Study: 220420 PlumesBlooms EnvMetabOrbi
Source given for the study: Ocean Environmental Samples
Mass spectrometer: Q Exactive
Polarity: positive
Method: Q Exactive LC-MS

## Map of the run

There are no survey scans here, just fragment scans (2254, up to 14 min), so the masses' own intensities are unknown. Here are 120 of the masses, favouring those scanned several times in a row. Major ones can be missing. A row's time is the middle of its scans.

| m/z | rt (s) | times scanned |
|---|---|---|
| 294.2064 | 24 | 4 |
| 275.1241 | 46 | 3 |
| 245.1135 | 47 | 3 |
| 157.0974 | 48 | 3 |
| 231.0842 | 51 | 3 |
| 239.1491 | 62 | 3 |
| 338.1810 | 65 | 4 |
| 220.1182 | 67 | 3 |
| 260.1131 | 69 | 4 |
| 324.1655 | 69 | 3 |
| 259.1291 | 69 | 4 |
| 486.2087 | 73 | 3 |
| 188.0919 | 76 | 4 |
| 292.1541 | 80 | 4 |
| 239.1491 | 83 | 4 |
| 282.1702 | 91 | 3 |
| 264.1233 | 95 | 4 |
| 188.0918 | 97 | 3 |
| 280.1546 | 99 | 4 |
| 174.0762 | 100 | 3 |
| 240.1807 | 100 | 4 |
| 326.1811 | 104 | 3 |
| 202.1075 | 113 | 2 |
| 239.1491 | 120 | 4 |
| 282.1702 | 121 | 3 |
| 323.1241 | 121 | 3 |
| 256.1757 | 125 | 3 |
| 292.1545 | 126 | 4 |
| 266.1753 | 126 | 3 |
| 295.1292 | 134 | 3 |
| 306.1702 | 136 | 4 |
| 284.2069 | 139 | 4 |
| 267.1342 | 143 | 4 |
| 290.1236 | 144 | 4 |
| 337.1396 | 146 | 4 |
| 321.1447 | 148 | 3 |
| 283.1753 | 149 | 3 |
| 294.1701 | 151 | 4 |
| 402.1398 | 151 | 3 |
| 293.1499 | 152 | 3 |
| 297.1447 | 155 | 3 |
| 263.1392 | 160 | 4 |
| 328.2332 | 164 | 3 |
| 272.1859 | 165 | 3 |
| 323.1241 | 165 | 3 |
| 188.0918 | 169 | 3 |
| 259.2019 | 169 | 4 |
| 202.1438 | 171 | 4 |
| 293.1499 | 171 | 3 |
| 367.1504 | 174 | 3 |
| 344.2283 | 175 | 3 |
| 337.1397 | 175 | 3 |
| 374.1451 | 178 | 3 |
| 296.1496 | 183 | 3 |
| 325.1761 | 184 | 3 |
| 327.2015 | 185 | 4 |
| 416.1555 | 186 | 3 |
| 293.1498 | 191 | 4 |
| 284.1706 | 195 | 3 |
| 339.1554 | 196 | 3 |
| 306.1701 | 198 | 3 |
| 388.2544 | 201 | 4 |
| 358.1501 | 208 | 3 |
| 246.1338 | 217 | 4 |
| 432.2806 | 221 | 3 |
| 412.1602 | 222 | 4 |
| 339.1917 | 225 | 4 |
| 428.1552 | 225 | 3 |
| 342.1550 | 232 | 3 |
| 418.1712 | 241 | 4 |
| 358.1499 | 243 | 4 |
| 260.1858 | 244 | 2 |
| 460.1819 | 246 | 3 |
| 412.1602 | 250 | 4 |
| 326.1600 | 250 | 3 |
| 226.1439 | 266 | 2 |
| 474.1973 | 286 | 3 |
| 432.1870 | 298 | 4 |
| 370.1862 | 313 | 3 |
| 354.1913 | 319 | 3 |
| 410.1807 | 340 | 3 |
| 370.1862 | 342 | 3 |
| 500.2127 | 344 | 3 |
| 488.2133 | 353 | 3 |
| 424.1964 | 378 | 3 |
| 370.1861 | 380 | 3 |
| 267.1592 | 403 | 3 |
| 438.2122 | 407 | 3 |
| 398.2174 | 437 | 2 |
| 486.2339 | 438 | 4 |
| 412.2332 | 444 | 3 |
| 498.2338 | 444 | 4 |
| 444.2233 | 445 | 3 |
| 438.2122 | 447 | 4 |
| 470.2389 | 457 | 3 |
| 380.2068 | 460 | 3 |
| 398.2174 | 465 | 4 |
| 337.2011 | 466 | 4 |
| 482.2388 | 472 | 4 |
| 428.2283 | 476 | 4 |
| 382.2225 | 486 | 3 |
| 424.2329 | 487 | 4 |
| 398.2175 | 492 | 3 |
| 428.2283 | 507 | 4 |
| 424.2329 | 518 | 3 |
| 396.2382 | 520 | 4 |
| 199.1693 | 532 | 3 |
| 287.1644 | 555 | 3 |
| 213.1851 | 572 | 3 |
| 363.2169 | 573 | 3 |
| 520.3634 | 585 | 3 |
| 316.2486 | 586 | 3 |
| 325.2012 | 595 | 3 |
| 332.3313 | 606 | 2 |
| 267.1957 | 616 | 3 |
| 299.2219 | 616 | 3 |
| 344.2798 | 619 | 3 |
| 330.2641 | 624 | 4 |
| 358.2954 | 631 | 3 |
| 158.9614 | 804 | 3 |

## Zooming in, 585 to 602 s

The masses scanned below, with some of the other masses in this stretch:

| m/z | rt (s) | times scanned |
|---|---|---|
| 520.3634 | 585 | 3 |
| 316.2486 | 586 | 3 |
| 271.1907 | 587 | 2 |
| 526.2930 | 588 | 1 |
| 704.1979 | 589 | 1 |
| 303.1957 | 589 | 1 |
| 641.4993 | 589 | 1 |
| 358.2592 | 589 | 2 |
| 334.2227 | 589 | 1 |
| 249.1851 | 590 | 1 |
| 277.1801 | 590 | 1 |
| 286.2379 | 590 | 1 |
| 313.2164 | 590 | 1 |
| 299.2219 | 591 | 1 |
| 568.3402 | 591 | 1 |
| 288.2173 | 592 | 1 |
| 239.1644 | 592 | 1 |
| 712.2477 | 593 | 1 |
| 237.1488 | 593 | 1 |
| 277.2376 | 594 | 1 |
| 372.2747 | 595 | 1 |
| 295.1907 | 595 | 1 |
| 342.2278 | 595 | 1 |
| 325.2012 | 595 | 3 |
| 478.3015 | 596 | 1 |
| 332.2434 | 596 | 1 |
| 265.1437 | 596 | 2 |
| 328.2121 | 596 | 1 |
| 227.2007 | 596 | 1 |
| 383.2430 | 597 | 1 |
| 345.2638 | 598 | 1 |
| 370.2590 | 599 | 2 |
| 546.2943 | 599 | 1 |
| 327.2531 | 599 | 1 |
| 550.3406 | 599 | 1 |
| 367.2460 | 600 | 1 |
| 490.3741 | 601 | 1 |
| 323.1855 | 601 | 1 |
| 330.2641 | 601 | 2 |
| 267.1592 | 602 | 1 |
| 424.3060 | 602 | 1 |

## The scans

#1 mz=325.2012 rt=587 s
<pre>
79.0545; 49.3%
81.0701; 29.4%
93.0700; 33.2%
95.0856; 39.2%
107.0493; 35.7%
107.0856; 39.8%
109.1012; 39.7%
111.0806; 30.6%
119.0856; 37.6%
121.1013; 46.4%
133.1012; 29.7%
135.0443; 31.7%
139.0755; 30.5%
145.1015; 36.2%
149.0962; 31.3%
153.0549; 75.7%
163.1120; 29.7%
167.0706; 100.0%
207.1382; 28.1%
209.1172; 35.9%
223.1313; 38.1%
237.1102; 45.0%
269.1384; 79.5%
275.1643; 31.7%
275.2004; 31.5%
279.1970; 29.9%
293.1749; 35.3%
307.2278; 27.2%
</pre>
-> The ion is C18H29O5+.
Peak assignments: m/z 293.1749 C17H25O4+ (loss of CH4O) | m/z 275.1643 C17H23O3+ | m/z 269.1384 C14H21O5+ (loss of C4H8) | m/z 209.1172 C12H17O3+ | m/z 207.1382 C13H19O2+ | m/z 167.0706 C9H11O3+ | m/z 163.1120 C11H15O+ | m/z 153.0549 C8H9O3+ | m/z 149.0962 C10H13O+ | m/z 145.1015 C11H13+ | m/z 139.0755 C8H11O2+ | m/z 135.0443 C8H7O2+ | m/z 133.1012 C10H13+ | m/z 121.1013 C9H13+ | m/z 119.0856 C9H11+ | m/z 111.0806 C7H11O+ | m/z 109.1012 C8H13+ | m/z 107.0856 C8H11+ | m/z 107.0493 C7H7O+ | m/z 95.0856 C7H11+ | m/z 93.0700 C7H9+ | m/z 81.0701 C6H9+ | m/z 79.0545 C6H7+

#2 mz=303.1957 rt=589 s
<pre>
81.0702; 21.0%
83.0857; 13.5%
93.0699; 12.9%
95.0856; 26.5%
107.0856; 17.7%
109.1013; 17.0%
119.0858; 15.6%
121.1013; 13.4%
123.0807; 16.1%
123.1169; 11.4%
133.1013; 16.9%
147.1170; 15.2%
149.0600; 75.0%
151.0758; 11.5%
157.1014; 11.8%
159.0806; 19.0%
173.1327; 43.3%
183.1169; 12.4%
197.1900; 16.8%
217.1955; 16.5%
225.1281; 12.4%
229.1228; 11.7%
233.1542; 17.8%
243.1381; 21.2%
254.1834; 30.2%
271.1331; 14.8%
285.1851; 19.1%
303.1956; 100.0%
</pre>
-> The ion is C19H27O3+.
Peak assignments: m/z 303.1956 C19H27O3+ precursor | m/z 285.1851 C19H25O2+ (loss of H2O) | m/z 243.1381 C16H19O2+ (loss of C3H8O) | m/z 233.1542 C15H21O2+ (loss of C4H6O) | m/z 229.1228 C15H17O2+ (loss of C4H10O) | m/z 225.1281 C16H17O+ | m/z 217.1955 C16H25+ (loss of C3H2O3) | m/z 183.1169 C14H15+ | m/z 173.1327 C13H17+ | m/z 159.0806 C11H11O+ | m/z 157.1014 C12H13+ | m/z 151.0758 C9H11O2+ | m/z 149.0600 C9H9O2+ | m/z 147.1170 C11H15+ | m/z 133.1013 C10H13+ | m/z 123.1169 C9H15+ | m/z 123.0807 C8H11O+ | m/z 121.1013 C9H13+ | m/z 119.0858 C9H11+ | m/z 109.1013 C8H13+ | m/z 107.0856 C8H11+ | m/z 95.0856 C7H11+ | m/z 93.0699 C7H9+ | m/z 83.0857 C6H11+ | m/z 81.0702 C6H9+

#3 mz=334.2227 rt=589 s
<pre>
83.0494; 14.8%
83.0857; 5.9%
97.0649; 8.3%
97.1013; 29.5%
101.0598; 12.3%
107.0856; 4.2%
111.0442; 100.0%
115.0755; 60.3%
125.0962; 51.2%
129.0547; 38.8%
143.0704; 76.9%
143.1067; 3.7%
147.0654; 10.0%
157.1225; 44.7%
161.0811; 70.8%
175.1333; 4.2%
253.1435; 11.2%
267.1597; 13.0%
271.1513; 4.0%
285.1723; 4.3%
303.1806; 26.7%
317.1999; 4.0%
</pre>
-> The ion is C16H32NO6+.
Peak assignments: m/z 303.1806 C15H27O6+ (loss of CH5N) | m/z 267.1597 C15H23O4+ | m/z 253.1435 C14H21O4+ | m/z 175.1333 C9H19O3+ | m/z 161.0811 C7H13O4+ | m/z 157.1225 C9H17O2+ | m/z 147.0654 C6H11O4+ | m/z 143.0704 C7H11O3+ | m/z 129.0547 C6H9O3+ | m/z 125.0962 C8H13O+ | m/z 115.0755 C6H11O2+ | m/z 111.0442 C6H7O2+ | m/z 107.0856 C8H11+ | m/z 101.0598 C5H9O2+ | m/z 97.1013 C7H13+ | m/z 97.0649 C6H9O+ | m/z 83.0857 C6H11+ | m/z 83.0494 C5H7O+

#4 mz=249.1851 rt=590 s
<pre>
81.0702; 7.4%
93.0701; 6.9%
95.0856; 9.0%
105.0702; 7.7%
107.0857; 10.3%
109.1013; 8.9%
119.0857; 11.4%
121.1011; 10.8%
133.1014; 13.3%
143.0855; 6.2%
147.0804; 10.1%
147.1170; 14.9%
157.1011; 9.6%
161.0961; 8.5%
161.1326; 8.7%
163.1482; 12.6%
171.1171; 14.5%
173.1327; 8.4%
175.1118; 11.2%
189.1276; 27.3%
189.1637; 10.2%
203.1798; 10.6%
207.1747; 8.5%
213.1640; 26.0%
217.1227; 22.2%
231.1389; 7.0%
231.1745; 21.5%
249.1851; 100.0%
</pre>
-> The ion is C16H25O2+.
Peak assignments: m/z 249.1851 C16H25O2+ precursor | m/z 231.1745 C16H23O+ (loss of H2O) | m/z 213.1640 C16H21+ (loss of 2 H2O) | m/z 207.1747 C14H23O+ (loss of C2H2O) | m/z 203.1798 C15H23+ (loss of CH2O2) | m/z 189.1637 C14H21+ (loss of C2H4O2) | m/z 189.1276 C13H17O+ (loss of C3H8O) | m/z 175.1118 C12H15O+ (loss of C4H10O) | m/z 173.1327 C13H17+ (loss of C3H8O2) | m/z 171.1171 C13H15+ | m/z 163.1482 C12H19+ (loss of C4H6O2) | m/z 161.1326 C12H17+ (loss of C4H8O2) | m/z 161.0961 C11H13O+ (loss of C5H12O) | m/z 147.1170 C11H15+ | m/z 147.0804 C10H11O+ | m/z 133.1014 C10H13+ | m/z 121.1011 C9H13+ | m/z 119.0857 C9H11+ | m/z 109.1013 C8H13+ | m/z 107.0857 C8H11+ | m/z 105.0702 C8H9+ | m/z 95.0856 C7H11+ | m/z 93.0701 C7H9+ | m/z 81.0702 C6H9+

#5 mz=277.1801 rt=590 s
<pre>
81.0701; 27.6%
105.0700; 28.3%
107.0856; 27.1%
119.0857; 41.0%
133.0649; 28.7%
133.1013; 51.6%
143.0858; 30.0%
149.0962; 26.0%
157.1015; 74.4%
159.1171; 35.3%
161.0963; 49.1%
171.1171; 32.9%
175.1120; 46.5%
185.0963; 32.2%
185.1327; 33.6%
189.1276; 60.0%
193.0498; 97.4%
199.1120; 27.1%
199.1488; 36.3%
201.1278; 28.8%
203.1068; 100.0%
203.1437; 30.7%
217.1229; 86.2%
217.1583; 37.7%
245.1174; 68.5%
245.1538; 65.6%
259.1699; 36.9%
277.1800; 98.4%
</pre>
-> The ion is C17H25O3+.
Peak assignments: m/z 277.1800 C17H25O3+ precursor | m/z 259.1699 C17H23O2+ (loss of H2O) | m/z 245.1538 C16H21O2+ (loss of CH4O) | m/z 217.1583 C15H21O+ (loss of C2H4O2) | m/z 217.1229 C14H17O2+ (loss of C3H8O) | m/z 203.1437 C14H19O+ (loss of C3H6O2) | m/z 203.1068 C13H15O2+ (loss of C4H10O) | m/z 201.1278 C14H17O+ (loss of C3H8O2) | m/z 199.1488 C15H19+ (loss of C2H6O3) | m/z 199.1120 C14H15O+ | m/z 189.1276 C13H17O+ (loss of C4H8O2) | m/z 185.1327 C14H17+ (loss of C3H8O3) | m/z 175.1120 C12H15O+ | m/z 171.1171 C13H15+ | m/z 161.0963 C11H13O+ | m/z 159.1171 C12H15+ | m/z 157.1015 C12H13+ | m/z 149.0962 C10H13O+ | m/z 143.0858 C11H11+ | m/z 133.1013 C10H13+ | m/z 133.0649 C9H9O+ | m/z 119.0857 C9H11+ | m/z 107.0856 C8H11+ | m/z 105.0700 C8H9+ | m/z 81.0701 C6H9+

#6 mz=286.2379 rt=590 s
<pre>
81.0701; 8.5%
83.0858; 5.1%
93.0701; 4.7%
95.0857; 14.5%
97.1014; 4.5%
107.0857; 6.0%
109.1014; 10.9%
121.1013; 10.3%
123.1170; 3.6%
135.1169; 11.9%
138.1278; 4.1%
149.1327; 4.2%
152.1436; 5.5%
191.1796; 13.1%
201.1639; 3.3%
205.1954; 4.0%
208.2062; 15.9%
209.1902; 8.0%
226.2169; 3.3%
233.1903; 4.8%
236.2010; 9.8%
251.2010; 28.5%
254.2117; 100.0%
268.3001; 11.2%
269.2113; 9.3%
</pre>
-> The ion is C16H32NO3+.
Peak assignments: m/z 269.2113 C16H29O3+ (loss of NH3) | m/z 254.2117 C15H28NO2+ (loss of CH4O) | m/z 251.2010 C16H27O2+ (loss of H2O + NH3) | m/z 236.2010 C15H26NO+ | m/z 233.1903 C16H25O+ (loss of 2 H2O + NH3) | m/z 209.1902 C14H25O+ (loss of C2H7NO2) | m/z 208.2062 C14H26N+ (loss of C2H6O3) | m/z 191.1796 C14H23+ | m/z 152.1436 C10H18N+ | m/z 149.1327 C11H17+ | m/z 138.1278 C9H16N+ | m/z 135.1169 C10H15+ | m/z 121.1013 C9H13+ | m/z 109.1014 C8H13+ | m/z 107.0857 C8H11+ | m/z 97.1014 C7H13+ | m/z 95.0857 C7H11+ | m/z 93.0701 C7H9+ | m/z 83.0858 C6H11+ | m/z 81.0701 C6H9+

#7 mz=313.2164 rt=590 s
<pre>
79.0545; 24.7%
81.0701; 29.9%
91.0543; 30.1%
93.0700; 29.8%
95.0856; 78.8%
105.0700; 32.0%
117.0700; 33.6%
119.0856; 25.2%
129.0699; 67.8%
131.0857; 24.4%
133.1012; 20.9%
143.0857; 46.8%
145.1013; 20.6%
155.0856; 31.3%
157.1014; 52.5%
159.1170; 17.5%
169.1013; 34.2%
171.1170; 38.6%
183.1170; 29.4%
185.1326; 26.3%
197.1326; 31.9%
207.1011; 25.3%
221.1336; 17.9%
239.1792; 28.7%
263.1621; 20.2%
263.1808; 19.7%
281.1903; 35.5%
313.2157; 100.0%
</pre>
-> The ion is C21H29O2+.
Peak assignments: m/z 313.2157 C21H29O2+ precursor | m/z 281.1903 C20H25O+ (loss of CH4O) | m/z 239.1792 C18H23+ (loss of C3H6O2) | m/z 197.1326 C15H17+ | m/z 185.1326 C14H17+ | m/z 183.1170 C14H15+ | m/z 171.1170 C13H15+ | m/z 169.1013 C13H13+ | m/z 159.1170 C12H15+ | m/z 157.1014 C12H13+ | m/z 155.0856 C12H11+ | m/z 145.1013 C11H13+ | m/z 143.0857 C11H11+ | m/z 133.1012 C10H13+ | m/z 131.0857 C10H11+ | m/z 129.0699 C10H9+ | m/z 119.0856 C9H11+ | m/z 117.0700 C9H9+ | m/z 105.0700 C8H9+ | m/z 95.0856 C7H11+ | m/z 93.0700 C7H9+ | m/z 91.0543 C7H7+ | m/z 81.0701 C6H9+ | m/z 79.0545 C6H7+

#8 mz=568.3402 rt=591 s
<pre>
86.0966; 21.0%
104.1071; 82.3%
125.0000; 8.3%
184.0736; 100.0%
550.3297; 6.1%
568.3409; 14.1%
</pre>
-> Lipid: LPC 22:6 (C30H50NO7P, [M+H]+). The chain is known only by its carbons and double bonds.
Peak assignments: m/z 568.3409 C30H51NO7P+ precursor | m/z 550.3297 C30H49NO6P+ (loss of H2O) | m/z 184.0736 C5H15NO4P+ | m/z 125.0000 C2H6O4P+ | m/z 104.1071 C5H14NO+ | m/z 86.0966 C5H12N+

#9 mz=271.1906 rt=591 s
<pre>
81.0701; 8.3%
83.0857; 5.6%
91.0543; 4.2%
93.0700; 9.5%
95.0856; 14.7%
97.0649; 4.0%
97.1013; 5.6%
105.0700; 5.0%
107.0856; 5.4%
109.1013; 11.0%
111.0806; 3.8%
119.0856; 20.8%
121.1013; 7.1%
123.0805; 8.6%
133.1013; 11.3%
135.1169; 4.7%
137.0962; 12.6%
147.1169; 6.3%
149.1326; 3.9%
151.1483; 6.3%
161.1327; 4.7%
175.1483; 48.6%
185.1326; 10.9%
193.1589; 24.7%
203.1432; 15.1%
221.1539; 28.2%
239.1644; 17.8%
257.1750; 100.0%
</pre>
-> Tentatively the lipid FA 14:2;O2 methyl ester (C15H26O4, [M+H]+).
Peak assignments: m/z 257.1750 C14H25O4+ (loss of CH2) | m/z 239.1644 C14H23O3+ (loss of CH4O) | m/z 221.1539 C14H21O2+ | m/z 203.1432 C14H19O+ | m/z 193.1589 C13H21O+ (loss of C2H6O3) | m/z 185.1326 C14H17+ | m/z 175.1483 C13H19+ | m/z 161.1327 C12H17+ | m/z 151.1483 C11H19+ | m/z 147.1169 C11H15+ | m/z 137.0962 C9H13O+ | m/z 135.1169 C10H15+ | m/z 133.1013 C10H13+ | m/z 123.0805 C8H11O+ | m/z 121.1013 C9H13+ | m/z 119.0856 C9H11+ | m/z 109.1013 C8H13+ | m/z 107.0856 C8H11+ | m/z 105.0700 C8H9+ | m/z 97.1013 C7H13+ | m/z 95.0856 C7H11+ | m/z 93.0700 C7H9+ | m/z 91.0543 C7H7+ | m/z 83.0857 C6H11+ | m/z 81.0701 C6H9+

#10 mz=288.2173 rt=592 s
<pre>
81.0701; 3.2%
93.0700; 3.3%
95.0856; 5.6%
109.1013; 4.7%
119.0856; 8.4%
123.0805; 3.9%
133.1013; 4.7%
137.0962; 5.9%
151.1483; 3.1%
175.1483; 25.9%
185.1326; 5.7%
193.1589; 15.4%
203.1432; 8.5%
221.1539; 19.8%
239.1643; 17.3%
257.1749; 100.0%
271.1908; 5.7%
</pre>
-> Elutes with scan 9, and the two masses fit one molecule, C15H26O4, as [M+H]+ there and [M+NH4]+ here. The ion is then C15H30NO4+.
Peak assignments: m/z 271.1908 C15H27O4+ (loss of NH3) | m/z 257.1749 C14H25O4+ (loss of CH5N) | m/z 239.1643 C14H23O3+ | m/z 221.1539 C14H21O2+ | m/z 203.1432 C14H19O+ | m/z 193.1589 C13H21O+ | m/z 185.1326 C14H17+ | m/z 175.1483 C13H19+ | m/z 137.0962 C9H13O+ | m/z 133.1013 C10H13+ | m/z 119.0856 C9H11+ | m/z 109.1013 C8H13+ | m/z 95.0856 C7H11+

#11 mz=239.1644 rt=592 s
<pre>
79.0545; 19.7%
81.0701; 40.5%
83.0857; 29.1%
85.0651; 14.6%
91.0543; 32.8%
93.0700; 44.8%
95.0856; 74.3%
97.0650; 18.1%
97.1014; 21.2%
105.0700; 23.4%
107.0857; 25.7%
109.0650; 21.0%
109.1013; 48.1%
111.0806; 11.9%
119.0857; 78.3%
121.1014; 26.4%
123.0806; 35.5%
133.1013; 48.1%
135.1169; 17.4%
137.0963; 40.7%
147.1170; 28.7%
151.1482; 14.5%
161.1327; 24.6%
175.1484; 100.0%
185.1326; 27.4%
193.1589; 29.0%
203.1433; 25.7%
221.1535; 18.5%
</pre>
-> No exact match. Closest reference: Brassylic acid, O=C(O)CCCCCCCCCCCC(=O)O ([M+H-H2O]+ 227.1642), shifted by +12.0000 (+C). 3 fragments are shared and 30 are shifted. Ion formula C14H23O3+. The link is tentative.
Peak assignments: m/z 221.1535 C14H21O2+ (loss of H2O) | m/z 203.1433 C14H19O+ (loss of 2 H2O) | m/z 193.1589 C13H21O+ (loss of CH2O2) | m/z 185.1326 C14H17+ (loss of 3 H2O) | m/z 175.1484 C13H19+ (loss of CH2O2 + H2O) | m/z 161.1327 C12H17+ (loss of C2H6O3) | m/z 147.1170 C11H15+ (loss of C3H8O3) | m/z 137.0963 C9H13O+ | m/z 135.1169 C10H15+ | m/z 133.1013 C10H13+ | m/z 123.0806 C8H11O+ | m/z 121.1014 C9H13+ | m/z 119.0857 C9H11+ | m/z 111.0806 C7H11O+ | m/z 109.1013 C8H13+ | m/z 109.0650 C7H9O+ | m/z 107.0857 C8H11+ | m/z 105.0700 C8H9+ | m/z 97.1014 C7H13+ | m/z 97.0650 C6H9O+ | m/z 95.0856 C7H11+ | m/z 93.0700 C7H9+ | m/z 91.0543 C7H7+ | m/z 85.0651 C5H9O+ | m/z 83.0857 C6H11+ | m/z 81.0701 C6H9+ | m/z 79.0545 C6H7+

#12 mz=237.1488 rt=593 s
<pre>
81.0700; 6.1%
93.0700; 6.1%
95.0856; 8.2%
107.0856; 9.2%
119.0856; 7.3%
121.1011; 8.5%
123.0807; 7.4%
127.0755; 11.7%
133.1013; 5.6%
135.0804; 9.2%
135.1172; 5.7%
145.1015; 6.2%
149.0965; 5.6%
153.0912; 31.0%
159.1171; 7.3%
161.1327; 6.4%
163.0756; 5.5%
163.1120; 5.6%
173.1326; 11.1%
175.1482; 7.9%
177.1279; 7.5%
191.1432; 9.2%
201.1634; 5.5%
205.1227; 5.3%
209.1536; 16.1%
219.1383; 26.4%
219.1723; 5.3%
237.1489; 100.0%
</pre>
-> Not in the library, but it fragments like Terrecyclic Acid (C=C1C(=O)CC2C3CCC(C(=O)O)C12CC3(C)C) offset by -12.0000 = -C. (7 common, 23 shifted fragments) Formula C14H20O3, [M+H]+. The link is tentative.
Peak assignments: m/z 237.1489 C14H21O3+ precursor | m/z 219.1383 C14H19O2+ (loss of H2O) | m/z 209.1536 C13H21O2+ (loss of CO) | m/z 191.1432 C13H19O+ (loss of CH2O2) | m/z 177.1279 C12H17O+ (loss of C2H4O2) | m/z 175.1482 C13H19+ (loss of CH2O3) | m/z 173.1326 C13H17+ (loss of CH2O2 + H2O) | m/z 163.1120 C11H15O+ (loss of C3H6O2) | m/z 163.0756 C10H11O2+ (loss of C4H10O) | m/z 161.1327 C12H17+ (loss of C2H4O3) | m/z 159.1171 C12H15+ (loss of C2H6O3) | m/z 153.0912 C9H13O2+ (loss of C5H8O) | m/z 149.0965 C10H13O+ (loss of C4H8O2) | m/z 145.1015 C11H13+ (loss of C3H8O3) | m/z 135.1172 C10H15+ | m/z 135.0804 C9H11O+ | m/z 133.1013 C10H13+ | m/z 123.0807 C8H11O+ | m/z 121.1011 C9H13+ | m/z 119.0856 C9H11+ | m/z 107.0856 C8H11+ | m/z 95.0856 C7H11+ | m/z 93.0700 C7H9+ | m/z 81.0700 C6H9+

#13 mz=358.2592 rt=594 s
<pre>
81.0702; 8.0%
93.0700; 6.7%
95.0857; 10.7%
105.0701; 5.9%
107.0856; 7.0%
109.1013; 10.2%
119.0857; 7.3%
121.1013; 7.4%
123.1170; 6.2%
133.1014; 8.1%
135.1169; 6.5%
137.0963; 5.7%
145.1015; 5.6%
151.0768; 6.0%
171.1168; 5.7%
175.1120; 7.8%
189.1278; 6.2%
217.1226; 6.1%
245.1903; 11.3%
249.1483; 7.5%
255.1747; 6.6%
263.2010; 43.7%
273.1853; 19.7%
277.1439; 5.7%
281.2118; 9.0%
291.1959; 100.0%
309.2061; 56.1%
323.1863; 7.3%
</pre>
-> Likely formula C19H32O5 ([M+NH4]+, ion C19H36NO5+).
Peak assignments: m/z 309.2061 C18H29O4+ | m/z 291.1959 C18H27O3+ | m/z 281.2118 C17H29O3+ (loss of C2H7NO2) | m/z 273.1853 C18H25O2+ | m/z 263.2010 C17H27O2+ | m/z 255.1747 C18H23O+ | m/z 245.1903 C17H25O+ | m/z 189.1278 C13H17O+ | m/z 175.1120 C12H15O+ | m/z 171.1168 C13H15+ | m/z 145.1015 C11H13+ | m/z 137.0963 C9H13O+ | m/z 135.1169 C10H15+ | m/z 133.1014 C10H13+ | m/z 123.1170 C9H15+ | m/z 121.1013 C9H13+ | m/z 119.0857 C9H11+ | m/z 109.1013 C8H13+ | m/z 107.0856 C8H11+ | m/z 105.0701 C8H9+ | m/z 95.0857 C7H11+ | m/z 93.0700 C7H9+ | m/z 81.0702 C6H9+

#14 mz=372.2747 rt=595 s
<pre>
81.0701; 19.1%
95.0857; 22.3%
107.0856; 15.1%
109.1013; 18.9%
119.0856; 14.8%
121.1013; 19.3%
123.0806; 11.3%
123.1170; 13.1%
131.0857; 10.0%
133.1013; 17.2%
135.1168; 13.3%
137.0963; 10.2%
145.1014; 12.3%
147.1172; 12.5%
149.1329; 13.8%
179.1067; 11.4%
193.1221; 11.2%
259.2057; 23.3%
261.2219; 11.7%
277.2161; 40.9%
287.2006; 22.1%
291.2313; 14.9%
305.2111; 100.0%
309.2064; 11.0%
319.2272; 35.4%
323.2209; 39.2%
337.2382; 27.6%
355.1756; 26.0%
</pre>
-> Likely formula C20H34O5 ([M+NH4]+, ion C20H38NO5+).
Peak assignments: m/z 337.2382 C20H33O4+ (loss of H2O + NH3) | m/z 319.2272 C20H31O3+ (loss of 2 H2O + NH3) | m/z 309.2064 C18H29O4+ | m/z 305.2111 C19H29O3+ | m/z 291.2313 C19H31O2+ | m/z 287.2006 C19H27O2+ | m/z 277.2161 C18H29O2+ | m/z 261.2219 C18H29O+ | m/z 259.2057 C18H27O+ | m/z 193.1221 C12H17O2+ | m/z 179.1067 C11H15O2+ | m/z 149.1329 C11H17+ | m/z 147.1172 C11H15+ | m/z 145.1014 C11H13+ | m/z 137.0963 C9H13O+ | m/z 135.1168 C10H15+ | m/z 133.1013 C10H13+ | m/z 131.0857 C10H11+ | m/z 123.1170 C9H15+ | m/z 123.0806 C8H11O+ | m/z 121.1013 C9H13+ | m/z 119.0856 C9H11+ | m/z 109.1013 C8H13+ | m/z 107.0856 C8H11+ | m/z 95.0857 C7H11+ | m/z 81.0701 C6H9+

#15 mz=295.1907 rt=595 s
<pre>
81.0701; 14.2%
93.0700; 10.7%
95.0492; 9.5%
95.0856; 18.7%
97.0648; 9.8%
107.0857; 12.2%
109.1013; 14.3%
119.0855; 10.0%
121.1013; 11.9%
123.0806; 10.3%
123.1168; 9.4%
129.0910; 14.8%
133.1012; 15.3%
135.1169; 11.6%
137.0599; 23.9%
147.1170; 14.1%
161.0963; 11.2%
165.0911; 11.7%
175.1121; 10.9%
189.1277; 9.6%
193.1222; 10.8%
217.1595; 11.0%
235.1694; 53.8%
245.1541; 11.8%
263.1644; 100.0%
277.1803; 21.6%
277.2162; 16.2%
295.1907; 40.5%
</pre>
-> The ion is C17H27O4+.
Peak assignments: m/z 295.1907 C17H27O4+ precursor | m/z 277.1803 C17H25O3+ (loss of H2O) | m/z 263.1644 C16H23O3+ (loss of CH4O) | m/z 245.1541 C16H21O2+ | m/z 235.1694 C15H23O2+ (loss of C2H4O2) | m/z 217.1595 C15H21O+ (loss of C2H6O3) | m/z 193.1222 C12H17O2+ | m/z 189.1277 C13H17O+ | m/z 175.1121 C12H15O+ | m/z 165.0911 C10H13O2+ | m/z 161.0963 C11H13O+ | m/z 147.1170 C11H15+ | m/z 137.0599 C8H9O2+ | m/z 135.1169 C10H15+ | m/z 133.1012 C10H13+ | m/z 129.0910 C7H13O2+ | m/z 123.1168 C9H15+ | m/z 123.0806 C8H11O+ | m/z 121.1013 C9H13+ | m/z 119.0855 C9H11+ | m/z 109.1013 C8H13+ | m/z 107.0857 C8H11+ | m/z 97.0648 C6H9O+ | m/z 95.0856 C7H11+ | m/z 95.0492 C6H7O+ | m/z 93.0700 C7H9+ | m/z 81.0701 C6H9+

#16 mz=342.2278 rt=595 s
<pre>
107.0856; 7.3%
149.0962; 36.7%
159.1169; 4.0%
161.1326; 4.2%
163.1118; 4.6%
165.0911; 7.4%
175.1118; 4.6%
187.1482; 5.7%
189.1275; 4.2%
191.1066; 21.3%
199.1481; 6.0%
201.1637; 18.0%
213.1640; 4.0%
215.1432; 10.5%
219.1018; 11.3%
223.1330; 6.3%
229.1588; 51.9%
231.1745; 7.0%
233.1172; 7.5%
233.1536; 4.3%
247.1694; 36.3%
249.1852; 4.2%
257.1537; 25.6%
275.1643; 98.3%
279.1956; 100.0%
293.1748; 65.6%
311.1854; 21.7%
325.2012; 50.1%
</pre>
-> Likely formula C18H28O5 ([M+NH4]+, ion C18H32NO5+).
Peak assignments: m/z 325.2012 C18H29O5+ (loss of NH3) | m/z 311.1854 C17H27O5+ (loss of CH5N) | m/z 293.1748 C17H25O4+ | m/z 279.1956 C17H27O3+ (loss of CH5NO2) | m/z 275.1643 C17H23O3+ | m/z 257.1537 C17H21O2+ | m/z 249.1852 C16H25O2+ (loss of C2H7NO3) | m/z 247.1694 C16H23O2+ | m/z 233.1536 C15H21O2+ | m/z 231.1745 C16H23O+ | m/z 229.1588 C16H21O+ | m/z 223.1330 C13H19O3+ | m/z 215.1432 C15H19O+ | m/z 213.1640 C16H21+ | m/z 201.1637 C15H21+ | m/z 199.1481 C15H19+ | m/z 187.1482 C14H19+ | m/z 175.1118 C12H15O+ | m/z 165.0911 C10H13O2+ | m/z 163.1118 C11H15O+ | m/z 161.1326 C12H17+ | m/z 159.1169 C12H15+ | m/z 149.0962 C10H13O+ | m/z 107.0856 C8H11+

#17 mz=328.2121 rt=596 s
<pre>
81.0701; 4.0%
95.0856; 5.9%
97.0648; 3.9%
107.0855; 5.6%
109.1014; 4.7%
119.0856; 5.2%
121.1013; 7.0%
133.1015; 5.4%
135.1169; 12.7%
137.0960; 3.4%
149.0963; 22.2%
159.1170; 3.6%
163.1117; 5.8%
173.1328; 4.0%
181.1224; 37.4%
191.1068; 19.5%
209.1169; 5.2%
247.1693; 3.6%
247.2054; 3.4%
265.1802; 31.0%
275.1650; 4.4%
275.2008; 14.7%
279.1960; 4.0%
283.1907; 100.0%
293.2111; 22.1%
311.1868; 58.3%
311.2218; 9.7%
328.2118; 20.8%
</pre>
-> Likely formula C17H26O5 ([M+NH4]+, ion C17H30NO5+).
Peak assignments: m/z 328.2118 C17H30NO5+ precursor | m/z 283.1907 C16H27O4+ (loss of CH3NO) | m/z 275.1650 C17H23O3+ (loss of 2 H2O + NH3) | m/z 265.1802 C16H25O3+ (loss of CH5NO2) | m/z 209.1169 C12H17O3+ | m/z 181.1224 C11H17O2+ | m/z 163.1117 C11H15O+ | m/z 149.0963 C10H13O+ | m/z 135.1169 C10H15+ | m/z 133.1015 C10H13+ | m/z 121.1013 C9H13+ | m/z 119.0856 C9H11+ | m/z 109.1014 C8H13+ | m/z 107.0855 C8H11+ | m/z 95.0856 C7H11+

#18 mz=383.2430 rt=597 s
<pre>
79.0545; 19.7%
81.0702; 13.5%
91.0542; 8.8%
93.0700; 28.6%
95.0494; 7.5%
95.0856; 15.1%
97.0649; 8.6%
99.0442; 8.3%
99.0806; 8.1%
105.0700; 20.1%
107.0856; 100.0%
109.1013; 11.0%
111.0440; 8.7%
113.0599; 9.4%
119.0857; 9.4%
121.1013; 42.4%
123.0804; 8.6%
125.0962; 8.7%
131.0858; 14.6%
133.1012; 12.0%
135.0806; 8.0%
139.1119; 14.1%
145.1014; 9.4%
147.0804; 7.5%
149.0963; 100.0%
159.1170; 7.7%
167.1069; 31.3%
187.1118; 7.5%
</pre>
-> The ion is C21H35O6+.
Peak assignments: m/z 187.1118 C13H15O+ | m/z 167.1069 C10H15O2+ | m/z 159.1170 C12H15+ | m/z 149.0963 C10H13O+ | m/z 147.0804 C10H11O+ | m/z 145.1014 C11H13+ | m/z 139.1119 C9H15O+ | m/z 135.0806 C9H11O+ | m/z 133.1012 C10H13+ | m/z 131.0858 C10H11+ | m/z 125.0962 C8H13O+ | m/z 123.0804 C8H11O+ | m/z 121.1013 C9H13+ | m/z 119.0857 C9H11+ | m/z 113.0599 C6H9O2+ | m/z 111.0440 C6H7O2+ | m/z 109.1013 C8H13+ | m/z 107.0856 C8H11+ | m/z 105.0700 C8H9+ | m/z 99.0806 C6H11O+ | m/z 99.0442 C5H7O2+ | m/z 97.0649 C6H9O+ | m/z 95.0856 C7H11+ | m/z 95.0494 C6H7O+ | m/z 93.0700 C7H9+ | m/z 91.0542 C7H7+ | m/z 81.0702 C6H9+ | m/z 79.0545 C6H7+

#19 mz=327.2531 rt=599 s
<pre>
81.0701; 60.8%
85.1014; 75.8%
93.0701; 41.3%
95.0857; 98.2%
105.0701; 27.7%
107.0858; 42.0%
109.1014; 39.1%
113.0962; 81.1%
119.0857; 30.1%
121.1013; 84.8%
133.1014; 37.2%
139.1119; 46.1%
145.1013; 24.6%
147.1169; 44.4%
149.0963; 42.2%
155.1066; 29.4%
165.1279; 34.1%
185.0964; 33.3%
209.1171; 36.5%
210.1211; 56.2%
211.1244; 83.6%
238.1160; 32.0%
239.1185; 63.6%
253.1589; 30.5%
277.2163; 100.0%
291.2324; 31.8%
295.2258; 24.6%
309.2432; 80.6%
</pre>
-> Likely formula C19H34O4 ([M+H]+, ion C19H35O4+).
Peak assignments: m/z 309.2432 C19H33O3+ (loss of H2O) | m/z 291.2324 C19H31O2+ (loss of 2 H2O) | m/z 277.2163 C18H29O2+ | m/z 165.1279 C11H17O+ | m/z 155.1066 C9H15O2+ | m/z 149.0963 C10H13O+ | m/z 147.1169 C11H15+ | m/z 145.1013 C11H13+ | m/z 139.1119 C9H15O+ | m/z 133.1014 C10H13+ | m/z 121.1013 C9H13+ | m/z 119.0857 C9H11+ | m/z 113.0962 C7H13O+ | m/z 109.1014 C8H13+ | m/z 107.0858 C8H11+ | m/z 105.0701 C8H9+ | m/z 95.0857 C7H11+ | m/z 93.0701 C7H9+ | m/z 85.1014 C6H13+ | m/z 81.0701 C6H9+

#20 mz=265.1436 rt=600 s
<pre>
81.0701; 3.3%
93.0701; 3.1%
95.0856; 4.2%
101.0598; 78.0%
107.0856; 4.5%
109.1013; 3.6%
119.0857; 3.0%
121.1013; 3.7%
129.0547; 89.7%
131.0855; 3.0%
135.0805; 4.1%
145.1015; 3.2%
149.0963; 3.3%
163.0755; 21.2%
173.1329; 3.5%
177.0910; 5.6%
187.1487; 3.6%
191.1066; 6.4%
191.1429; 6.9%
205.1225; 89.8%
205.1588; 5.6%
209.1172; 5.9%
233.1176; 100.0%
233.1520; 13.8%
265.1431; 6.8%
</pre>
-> Likely formula C15H20O4 ([M+H]+, ion C15H21O4+).
Peak assignments: m/z 265.1431 C15H21O4+ precursor | m/z 233.1176 C14H17O3+ (loss of CH4O) | m/z 209.1172 C12H17O3+ (loss of C3H4O) | m/z 205.1225 C13H17O2+ (loss of C2H4O2) | m/z 191.1429 C13H19O+ (loss of C2H2O3) | m/z 191.1066 C12H15O2+ (loss of C3H6O2) | m/z 177.0910 C11H13O2+ (loss of C4H8O2) | m/z 163.0755 C10H11O2+ | m/z 135.0805 C9H11O+ | m/z 129.0547 C6H9O3+ | m/z 107.0856 C8H11+ | m/z 101.0598 C5H9O2+ | m/z 95.0856 C7H11+

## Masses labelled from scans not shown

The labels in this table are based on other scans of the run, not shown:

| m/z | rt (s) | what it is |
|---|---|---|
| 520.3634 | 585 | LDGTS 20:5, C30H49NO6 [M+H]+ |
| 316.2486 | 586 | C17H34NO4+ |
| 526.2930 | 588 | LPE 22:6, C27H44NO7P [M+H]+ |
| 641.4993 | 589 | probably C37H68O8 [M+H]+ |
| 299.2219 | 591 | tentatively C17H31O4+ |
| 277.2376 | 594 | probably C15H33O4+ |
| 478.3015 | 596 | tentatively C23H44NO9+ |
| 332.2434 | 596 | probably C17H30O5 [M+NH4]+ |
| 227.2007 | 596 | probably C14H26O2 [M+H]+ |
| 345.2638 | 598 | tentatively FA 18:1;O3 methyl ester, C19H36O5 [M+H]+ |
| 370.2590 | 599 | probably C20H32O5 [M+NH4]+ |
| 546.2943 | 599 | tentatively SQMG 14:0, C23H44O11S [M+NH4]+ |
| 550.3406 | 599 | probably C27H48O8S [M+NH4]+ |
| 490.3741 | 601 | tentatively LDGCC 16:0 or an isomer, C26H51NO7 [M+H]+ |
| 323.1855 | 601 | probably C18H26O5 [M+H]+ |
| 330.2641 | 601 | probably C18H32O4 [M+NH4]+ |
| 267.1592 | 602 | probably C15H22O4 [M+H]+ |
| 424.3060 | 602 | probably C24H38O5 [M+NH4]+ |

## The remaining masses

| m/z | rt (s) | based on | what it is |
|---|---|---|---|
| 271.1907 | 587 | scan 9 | tentatively FA 14:2;O2 methyl ester, C15H26O4 [M+H]+ |
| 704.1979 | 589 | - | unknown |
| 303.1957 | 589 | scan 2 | C19H27O3+ |
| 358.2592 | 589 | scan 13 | probably C19H32O5 [M+NH4]+ |
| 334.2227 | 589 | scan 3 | C16H32NO6+ |
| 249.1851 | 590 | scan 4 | C16H25O2+ |
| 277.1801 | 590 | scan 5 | C17H25O3+ |
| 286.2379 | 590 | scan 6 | C16H32NO3+ |
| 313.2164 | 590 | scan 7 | C21H29O2+ |
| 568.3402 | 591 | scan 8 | LPC 22:6, C30H50NO7P [M+H]+ |
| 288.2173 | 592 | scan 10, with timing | probably [M+NH4]+ of the molecule that gives 271.1907 (tentatively FA 14:2;O2 methyl ester) |
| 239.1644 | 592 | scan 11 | C14H23O3+ |
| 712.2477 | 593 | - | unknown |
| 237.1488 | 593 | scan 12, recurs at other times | probably C14H20O3 [M+H]+ (perhaps background, or a peak's tail) |
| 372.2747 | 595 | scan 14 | probably C20H34O5 [M+NH4]+ |
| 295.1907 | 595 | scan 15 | C17H27O4+ |
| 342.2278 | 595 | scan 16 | probably C18H28O5 [M+NH4]+ |
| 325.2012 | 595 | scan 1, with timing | probably [M+H]+ of the molecule that gives 342.2278 (C18H28O5) |
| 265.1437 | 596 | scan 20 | probably C15H20O4 [M+H]+ |
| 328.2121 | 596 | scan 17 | probably C17H26O5 [M+NH4]+ |
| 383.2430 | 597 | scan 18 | C21H35O6+ |
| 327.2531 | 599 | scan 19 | probably C19H34O4 [M+H]+ |
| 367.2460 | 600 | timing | probably [M+Na]+ of the molecule that gives 345.2638 (tentatively FA 18:1;O3 methyl ester) |

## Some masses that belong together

- At 587 s, 2 masses probably come from one molecule, tentatively FA 14:2;O2 methyl ester (C15H26O4): 271.1907 [M+H]+ and 288.2173 [M+NH4]+.
- At 595 s, 2 masses probably come from one molecule, C18H28O5: 342.2278 [M+NH4]+ and 325.2012 [M+H]+.
- At 598 s, 2 masses probably come from one molecule, tentatively FA 18:1;O3 methyl ester (C19H36O5): 345.2638 [M+H]+ and 367.2460 [M+Na]+.